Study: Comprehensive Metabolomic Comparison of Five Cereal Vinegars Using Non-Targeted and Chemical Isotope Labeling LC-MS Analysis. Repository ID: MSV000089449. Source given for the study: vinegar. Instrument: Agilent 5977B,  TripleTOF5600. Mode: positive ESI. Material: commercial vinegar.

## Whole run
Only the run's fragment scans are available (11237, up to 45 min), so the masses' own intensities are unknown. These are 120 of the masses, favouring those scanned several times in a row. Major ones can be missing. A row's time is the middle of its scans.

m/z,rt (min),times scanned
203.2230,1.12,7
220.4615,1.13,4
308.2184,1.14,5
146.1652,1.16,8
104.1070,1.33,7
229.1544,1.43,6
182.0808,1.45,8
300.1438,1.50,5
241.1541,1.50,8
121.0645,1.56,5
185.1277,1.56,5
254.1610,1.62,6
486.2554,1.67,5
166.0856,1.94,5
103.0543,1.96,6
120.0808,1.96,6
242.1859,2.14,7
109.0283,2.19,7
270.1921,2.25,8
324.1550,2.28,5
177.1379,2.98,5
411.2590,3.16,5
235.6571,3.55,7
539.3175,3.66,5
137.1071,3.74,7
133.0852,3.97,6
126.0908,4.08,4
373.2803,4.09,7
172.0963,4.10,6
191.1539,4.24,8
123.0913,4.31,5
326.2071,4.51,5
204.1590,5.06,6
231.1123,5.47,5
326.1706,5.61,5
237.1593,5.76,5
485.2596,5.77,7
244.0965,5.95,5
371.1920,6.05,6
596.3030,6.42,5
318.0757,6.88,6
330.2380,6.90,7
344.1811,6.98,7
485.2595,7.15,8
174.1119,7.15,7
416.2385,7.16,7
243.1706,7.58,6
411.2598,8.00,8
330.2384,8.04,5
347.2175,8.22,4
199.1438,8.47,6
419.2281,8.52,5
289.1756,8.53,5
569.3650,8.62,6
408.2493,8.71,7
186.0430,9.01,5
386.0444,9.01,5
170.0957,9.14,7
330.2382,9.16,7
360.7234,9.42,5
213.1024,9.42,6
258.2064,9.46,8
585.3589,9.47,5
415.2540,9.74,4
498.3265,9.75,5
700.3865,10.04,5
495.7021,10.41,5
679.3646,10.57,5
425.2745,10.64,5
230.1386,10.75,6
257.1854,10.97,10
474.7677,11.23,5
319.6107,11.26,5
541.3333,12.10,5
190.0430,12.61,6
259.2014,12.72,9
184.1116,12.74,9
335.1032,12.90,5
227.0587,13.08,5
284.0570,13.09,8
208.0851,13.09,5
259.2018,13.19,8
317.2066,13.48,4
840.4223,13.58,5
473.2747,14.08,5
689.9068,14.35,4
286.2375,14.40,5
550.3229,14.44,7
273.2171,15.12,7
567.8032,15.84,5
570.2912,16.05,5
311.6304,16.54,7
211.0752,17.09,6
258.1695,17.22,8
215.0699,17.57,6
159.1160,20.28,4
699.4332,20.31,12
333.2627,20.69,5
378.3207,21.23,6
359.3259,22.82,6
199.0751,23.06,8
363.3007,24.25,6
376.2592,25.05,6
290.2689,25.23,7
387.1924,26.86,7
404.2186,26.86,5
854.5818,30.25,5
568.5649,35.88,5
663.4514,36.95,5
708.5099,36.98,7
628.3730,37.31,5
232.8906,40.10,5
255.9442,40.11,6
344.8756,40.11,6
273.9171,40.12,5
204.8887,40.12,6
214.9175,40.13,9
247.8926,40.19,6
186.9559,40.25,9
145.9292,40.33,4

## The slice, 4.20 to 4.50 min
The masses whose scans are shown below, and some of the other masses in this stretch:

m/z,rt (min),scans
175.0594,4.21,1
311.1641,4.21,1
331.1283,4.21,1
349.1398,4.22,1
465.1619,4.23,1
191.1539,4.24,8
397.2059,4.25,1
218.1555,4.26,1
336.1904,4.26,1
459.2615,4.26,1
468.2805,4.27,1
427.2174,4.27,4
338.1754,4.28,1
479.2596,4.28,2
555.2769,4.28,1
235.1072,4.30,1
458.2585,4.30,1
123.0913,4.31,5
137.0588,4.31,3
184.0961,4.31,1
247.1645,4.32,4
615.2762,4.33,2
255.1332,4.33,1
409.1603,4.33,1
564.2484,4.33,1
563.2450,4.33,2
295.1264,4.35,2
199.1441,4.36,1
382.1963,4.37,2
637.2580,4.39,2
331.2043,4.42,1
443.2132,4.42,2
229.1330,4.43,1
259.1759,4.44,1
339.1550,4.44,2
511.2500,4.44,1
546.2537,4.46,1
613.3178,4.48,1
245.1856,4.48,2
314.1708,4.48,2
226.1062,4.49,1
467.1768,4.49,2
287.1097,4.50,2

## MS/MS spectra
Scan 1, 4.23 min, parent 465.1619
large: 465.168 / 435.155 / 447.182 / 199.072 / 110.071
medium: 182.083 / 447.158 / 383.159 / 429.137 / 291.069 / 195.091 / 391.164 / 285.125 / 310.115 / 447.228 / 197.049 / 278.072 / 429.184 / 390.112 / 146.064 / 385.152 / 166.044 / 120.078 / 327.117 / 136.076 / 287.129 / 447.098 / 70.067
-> Neutral losses: CH2O to 435.155, C2H2O3 to 391.164.

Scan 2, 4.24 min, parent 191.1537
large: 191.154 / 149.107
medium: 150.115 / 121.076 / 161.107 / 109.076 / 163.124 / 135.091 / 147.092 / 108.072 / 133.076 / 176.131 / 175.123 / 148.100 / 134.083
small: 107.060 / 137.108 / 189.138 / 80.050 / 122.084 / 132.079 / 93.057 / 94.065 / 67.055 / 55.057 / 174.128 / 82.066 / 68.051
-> The ion is C12H19N2+. Confidence 0.99.
Fragment ions: m/z 80.050 C5H6N+ (C7H13N lost); m/z 107.060 C6H7N2+ (C6H12 lost); m/z 109.076 C6H9N2+ (C6H10 lost); m/z 121.076 C7H9N2+ (C5H10 lost); m/z 133.076 C8H9N2+ (C4H10 lost); m/z 135.091 C8H11N2+ (C4H8 lost); m/z 137.108 C8H13N2+ (C4H6 lost); m/z 147.092 C9H11N2+ (C3H8 lost); m/z 149.107 C9H13N2+ (C3H6 lost); m/z 150.115 C9H14N2+•; m/z 161.107 C10H13N2+ (C2H6 lost); m/z 163.124 C10H15N2+ (C2H4 lost); m/z 175.123 C11H15N2+ (CH4 lost); m/z 191.154 C12H19N2+ (precursor)

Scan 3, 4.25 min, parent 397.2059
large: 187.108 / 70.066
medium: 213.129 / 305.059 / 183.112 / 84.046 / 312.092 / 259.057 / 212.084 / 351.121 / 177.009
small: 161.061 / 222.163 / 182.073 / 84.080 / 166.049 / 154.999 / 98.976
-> Ion C18H29N4O6+, likely [M+H]+ of C18H28N4O6; structure open. Confidence 0.92. Likely class: Polypeptides.
Fragment ions: m/z 70.066 C4H8N+; m/z 183.112 C9H15N2O2+; m/z 187.108 C8H15N2O3+; m/z 213.129 C15H17O+ (C3H12N4O5 lost)
Possible structures for C18H28N4O6 [M+H]+ (probability): CC(NC(=O)C1CCCN1C(=O)C(NC(=O)C1CCC(=O)N1)C(C)C)C(=O)O (in silico) 17%; something else 83%

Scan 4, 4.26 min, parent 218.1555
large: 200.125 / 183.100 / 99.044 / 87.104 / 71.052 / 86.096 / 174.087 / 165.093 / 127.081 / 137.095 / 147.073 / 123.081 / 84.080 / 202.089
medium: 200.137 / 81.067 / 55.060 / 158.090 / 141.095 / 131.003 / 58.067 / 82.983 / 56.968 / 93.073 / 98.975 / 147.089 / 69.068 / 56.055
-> Low-mass fragments fit 123.081 C8H11O+, 86.096 C5H12N+, 84.080 C5H10N+.

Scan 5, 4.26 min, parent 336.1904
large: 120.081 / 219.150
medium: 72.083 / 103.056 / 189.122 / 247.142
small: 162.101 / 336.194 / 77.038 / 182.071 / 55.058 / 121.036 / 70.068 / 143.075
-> Ion C17H26N3O4+, likely [M+H]+ of C17H25N3O4; structure open. Confidence 0.97.
Fragment ions: m/z 120.081 C8H10N+; m/z 219.150 C13H19N2O+ (C4H7NO3 lost); m/z 336.194 C17H26N3O4+ (precursor)
Possible structures for C17H25N3O4 [M+H]+ (probability): Phe-Val-Ala, CC(NC(=O)C(NC(=O)C(N)Cc1ccccc1)C(C)C)C(=O)O 45%; Phe-Ala-Val, CC(NC(=O)C(N)Cc1ccccc1)C(=O)NC(C(=O)O)C(C)C 8%; something else 47%

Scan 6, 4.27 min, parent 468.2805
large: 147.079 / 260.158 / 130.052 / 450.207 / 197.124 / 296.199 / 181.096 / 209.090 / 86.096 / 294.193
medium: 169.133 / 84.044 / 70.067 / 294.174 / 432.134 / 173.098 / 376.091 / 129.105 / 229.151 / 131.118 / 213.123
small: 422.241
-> Low-mass fragments fit 86.096 C5H12N+, 84.044 C4H6NO+.

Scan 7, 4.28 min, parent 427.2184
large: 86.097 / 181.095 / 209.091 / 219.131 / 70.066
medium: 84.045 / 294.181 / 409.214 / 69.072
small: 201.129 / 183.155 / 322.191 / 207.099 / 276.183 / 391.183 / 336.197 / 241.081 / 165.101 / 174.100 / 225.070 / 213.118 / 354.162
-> Ion C19H31N4O7+, likely [M+H]+ of C19H30N4O7; structure open. Confidence 0.99. Likely class: Polypeptides.
Fragment ions: m/z 84.045 C4H6NO+; m/z 86.097 C5H12N+; m/z 201.129 C14H17O+; m/z 209.091 C10H13N2O3+; m/z 294.181 C15H24N3O3+ (C4H7NO4 lost)

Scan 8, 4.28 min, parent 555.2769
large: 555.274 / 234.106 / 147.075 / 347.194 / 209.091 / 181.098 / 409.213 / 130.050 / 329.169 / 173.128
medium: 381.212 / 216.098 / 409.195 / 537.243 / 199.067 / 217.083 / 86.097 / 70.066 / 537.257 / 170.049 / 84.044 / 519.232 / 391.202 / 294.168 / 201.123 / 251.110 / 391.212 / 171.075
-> Ion C24H39N6O9+, likely [M+H]+ of C24H38N6O9; structure open. Confidence 0.96. Likely class: Polypeptides.
Fragment ions: m/z 70.066 C4H8N+; m/z 84.044 C4H6NO+; m/z 86.097 C5H12N+; m/z 130.050 C5H8NO3+; m/z 173.128 C8H17N2O2+; m/z 181.098 C9H13N2O2+; m/z 201.123 C9H17N2O3+; m/z 216.098 C8H14N3O4+; m/z 251.110 C6H15N6O5+; m/z 347.194 C14H27N4O6+; m/z 409.195 C15H29N4O9+ (C9H10N2 lost); m/z 409.213 C22H27N5O3+•; m/z 519.232 C24H33N5O8+•; m/z 537.243 C24H35N5O9+•; m/z 555.274 C24H39N6O9+ (precursor)

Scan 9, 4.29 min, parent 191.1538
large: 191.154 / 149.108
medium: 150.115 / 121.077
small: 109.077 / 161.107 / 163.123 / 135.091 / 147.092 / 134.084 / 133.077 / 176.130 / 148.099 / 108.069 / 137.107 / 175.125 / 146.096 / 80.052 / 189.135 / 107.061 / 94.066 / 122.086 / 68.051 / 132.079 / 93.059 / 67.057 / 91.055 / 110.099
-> Ion C12H19N2+, likely [M+H]+ of C12H18N2; structure open. Confidence 0.70.
Fragment ions: m/z 109.077 C6H9N2+ (C6H10 lost); m/z 121.077 C7H9N2+ (C5H10 lost); m/z 133.077 C8H9N2+ (C4H10 lost); m/z 135.091 C8H11N2+ (C4H8 lost); m/z 137.107 C8H13N2+ (C4H6 lost); m/z 146.096 C10H12N+ (C2H7N lost); m/z 147.092 C9H11N2+ (C3H8 lost); m/z 149.108 C9H13N2+ (C3H6 lost); m/z 150.115 C9H14N2+•; m/z 161.107 C10H13N2+ (C2H6 lost); m/z 163.123 C10H15N2+ (C2H4 lost); m/z 191.154 C12H19N2+ (precursor)

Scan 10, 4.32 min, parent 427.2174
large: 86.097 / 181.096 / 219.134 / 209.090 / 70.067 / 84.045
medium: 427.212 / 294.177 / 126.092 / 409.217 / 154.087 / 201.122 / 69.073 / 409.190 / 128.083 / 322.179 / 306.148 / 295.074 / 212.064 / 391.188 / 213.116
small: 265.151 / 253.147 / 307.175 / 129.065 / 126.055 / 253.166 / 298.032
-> Ion C19H31N4O7+, likely [M+H]+ of C19H30N4O7; structure open. Confidence 0.97.
Fragment ions: m/z 84.045 C4H6NO+; m/z 86.097 C5H12N+; m/z 126.092 C7H12NO+; m/z 154.087 C8H12NO2+; m/z 219.134 C9H19N2O4+; m/z 265.151 C9H21N4O5+ (C10H10O2 lost)

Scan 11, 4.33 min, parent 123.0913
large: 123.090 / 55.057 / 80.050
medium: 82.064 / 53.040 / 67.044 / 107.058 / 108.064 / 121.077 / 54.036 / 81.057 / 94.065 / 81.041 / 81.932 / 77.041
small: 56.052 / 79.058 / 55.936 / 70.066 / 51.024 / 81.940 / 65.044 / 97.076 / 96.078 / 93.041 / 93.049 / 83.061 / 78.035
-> Low-mass fragments fit 97.076 C5H9N2+, 94.065 C6H8N+, 80.050 C5H6N+, 70.066 C4H8N+.

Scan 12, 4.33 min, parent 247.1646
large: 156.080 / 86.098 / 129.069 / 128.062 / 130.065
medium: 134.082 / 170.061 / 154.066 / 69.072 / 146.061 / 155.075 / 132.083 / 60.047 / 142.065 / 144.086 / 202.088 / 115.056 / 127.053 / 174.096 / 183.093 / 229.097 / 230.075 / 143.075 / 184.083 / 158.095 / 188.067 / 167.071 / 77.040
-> Ion formula probably C11H23N2O4+. This scan alone may not settle the call. Much of the strong signal is not assigned to this ion.

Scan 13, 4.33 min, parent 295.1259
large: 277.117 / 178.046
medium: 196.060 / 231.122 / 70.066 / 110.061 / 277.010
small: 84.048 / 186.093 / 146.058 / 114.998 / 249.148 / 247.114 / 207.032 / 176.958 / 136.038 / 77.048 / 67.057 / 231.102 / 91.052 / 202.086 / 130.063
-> Neutral losses: H2O to 277.117. Low-mass fragments fit 70.066 C4H8N+.

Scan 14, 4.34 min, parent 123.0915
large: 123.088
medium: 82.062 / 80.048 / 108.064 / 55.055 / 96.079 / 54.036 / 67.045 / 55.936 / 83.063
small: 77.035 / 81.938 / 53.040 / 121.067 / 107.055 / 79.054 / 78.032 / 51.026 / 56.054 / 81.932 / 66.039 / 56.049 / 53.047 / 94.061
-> Low-mass fragments fit 79.054 C6H7+, 56.049 C3H6N+, 55.055 C4H7+.

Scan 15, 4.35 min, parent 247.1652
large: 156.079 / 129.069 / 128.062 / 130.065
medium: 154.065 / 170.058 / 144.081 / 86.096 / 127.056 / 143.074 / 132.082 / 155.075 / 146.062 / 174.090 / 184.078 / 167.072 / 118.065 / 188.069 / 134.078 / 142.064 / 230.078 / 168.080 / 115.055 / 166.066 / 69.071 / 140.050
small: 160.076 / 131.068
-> Ion C11H23N2O4+, likely [M+H]+ of C11H22N2O4; structure open. Confidence 0.90.
Fragment ions: m/z 69.071 C5H9+ (C6H14N2O4 lost); m/z 86.096 C5H12N+ (C6H11NO4 lost); m/z 115.055 C9H7+; m/z 118.065 C8H8N+; m/z 128.062 C10H8+•; m/z 129.069 C10H9+; m/z 130.065 C9H8N+; m/z 132.082 C9H10N+; m/z 143.074 C10H9N+•; m/z 144.081 C10H10N+

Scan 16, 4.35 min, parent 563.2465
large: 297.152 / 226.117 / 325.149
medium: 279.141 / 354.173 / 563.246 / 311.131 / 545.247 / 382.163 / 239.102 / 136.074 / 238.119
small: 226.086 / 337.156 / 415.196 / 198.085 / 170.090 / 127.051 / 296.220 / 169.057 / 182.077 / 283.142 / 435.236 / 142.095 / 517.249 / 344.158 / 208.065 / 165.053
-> Ion formula probably C25H35N6O9+. Confidence 0.77.
Fragment ions: m/z 226.086 C14H12NO2+; m/z 238.119 C11H16N3O3+; m/z 239.102 C11H15N2O4+; m/z 279.141 C8H19N6O5+; m/z 297.152 C8H21N6O6+; m/z 337.156 C20H21N2O3+; m/z 382.163 C17H24N3O7+ (C8H11N3O2 lost); m/z 563.246 C25H35N6O9+ (precursor)

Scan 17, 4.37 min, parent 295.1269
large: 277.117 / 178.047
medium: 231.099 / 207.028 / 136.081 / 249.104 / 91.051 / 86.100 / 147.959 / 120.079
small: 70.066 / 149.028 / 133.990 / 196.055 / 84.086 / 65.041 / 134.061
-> Ion formula probably C14H19N2O5+. This spectrum alone may not be enough to confirm it. Confidence 0.74.
Fragment ions: m/z 91.051 C2H7N2O2+; m/z 207.028 C10H7O5+ (C4H12N2 lost); m/z 231.099 C9H15N2O5+ (C5H4 lost); m/z 277.117 C14H17N2O4+ (H2O lost)
Possible structures for C14H18N2O5 [M+H]+ (probability): NC(=O)CCC(NC(Cc1ccccc1)C(=O)O)C(=O)O 18%; Glutamylphenylalanine, NC(CCC(=O)NC(Cc1ccccc1)C(=O)O)C(=O)O 3%; something else 79%

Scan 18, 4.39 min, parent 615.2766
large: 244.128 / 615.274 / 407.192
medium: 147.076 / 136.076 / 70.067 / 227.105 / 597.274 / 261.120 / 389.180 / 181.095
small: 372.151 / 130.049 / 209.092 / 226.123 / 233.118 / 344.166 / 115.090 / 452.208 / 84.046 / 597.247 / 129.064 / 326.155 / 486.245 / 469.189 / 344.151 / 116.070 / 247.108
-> Ion C29H39N6O9+, likely [M+H]+ of C29H38N6O9; structure open. Confidence 0.97. Likely class: Polypeptides.
Fragment ions: m/z 136.076 C8H10NO+; m/z 147.076 C5H11N2O3+; m/z 209.092 C10H13N2O3+; m/z 261.120 C9H17N4O5+; m/z 372.151 C14H22N5O7+; m/z 615.274 C29H39N6O9+ (precursor)

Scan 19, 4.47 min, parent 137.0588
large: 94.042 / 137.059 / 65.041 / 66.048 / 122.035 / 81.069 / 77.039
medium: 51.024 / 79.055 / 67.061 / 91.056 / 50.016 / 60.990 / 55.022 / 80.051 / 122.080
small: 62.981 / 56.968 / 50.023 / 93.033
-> Low-mass fragments fit 79.055 C6H7+, 77.039 C6H5+.

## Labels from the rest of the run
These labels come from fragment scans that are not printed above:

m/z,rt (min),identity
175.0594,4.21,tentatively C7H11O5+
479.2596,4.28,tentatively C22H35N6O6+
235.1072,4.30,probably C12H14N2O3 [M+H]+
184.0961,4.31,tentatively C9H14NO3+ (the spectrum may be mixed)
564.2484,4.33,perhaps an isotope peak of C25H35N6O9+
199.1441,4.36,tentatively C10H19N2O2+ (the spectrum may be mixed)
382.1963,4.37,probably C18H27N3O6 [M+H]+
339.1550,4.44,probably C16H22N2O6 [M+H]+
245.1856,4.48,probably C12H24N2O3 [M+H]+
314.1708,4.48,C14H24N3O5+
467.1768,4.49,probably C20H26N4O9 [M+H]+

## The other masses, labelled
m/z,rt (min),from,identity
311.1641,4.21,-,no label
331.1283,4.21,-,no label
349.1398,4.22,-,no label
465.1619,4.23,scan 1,no label
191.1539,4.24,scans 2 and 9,probably C12H18N2 [M+H]+
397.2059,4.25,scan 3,probably C18H28N4O6 [M+H]+
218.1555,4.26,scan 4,no label
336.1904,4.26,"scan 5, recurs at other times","probably C17H25N3O4 [M+H]+ (perhaps background, or a peak's tail)"
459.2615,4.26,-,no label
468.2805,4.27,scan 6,no label
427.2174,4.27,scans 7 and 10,probably C19H30N4O7 [M+H]+
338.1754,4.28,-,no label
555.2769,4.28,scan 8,probably C24H38N6O9 [M+H]+
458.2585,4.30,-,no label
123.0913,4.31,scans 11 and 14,no label
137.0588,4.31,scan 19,no label
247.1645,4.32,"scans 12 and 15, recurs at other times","probably C11H22N2O4 [M+H]+ (perhaps background, or a peak's tail)"
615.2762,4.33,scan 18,probably C29H38N6O9 [M+H]+
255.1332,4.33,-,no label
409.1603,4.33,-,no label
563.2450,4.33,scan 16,tentatively C25H35N6O9+
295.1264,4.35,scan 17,tentatively C14H19N2O5+
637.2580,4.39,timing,probably [M+Na]+ of the molecule that gives 615.2762 (C29H38N6O9)
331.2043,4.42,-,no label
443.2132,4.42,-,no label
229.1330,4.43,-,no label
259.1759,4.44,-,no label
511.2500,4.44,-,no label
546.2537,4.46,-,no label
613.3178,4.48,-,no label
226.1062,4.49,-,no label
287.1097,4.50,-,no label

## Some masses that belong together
- At 4.33 min, 2 masses probably come from one molecule, C29H38N6O9: 615.2762 [M+H]+ and 637.2580 [M+Na]+.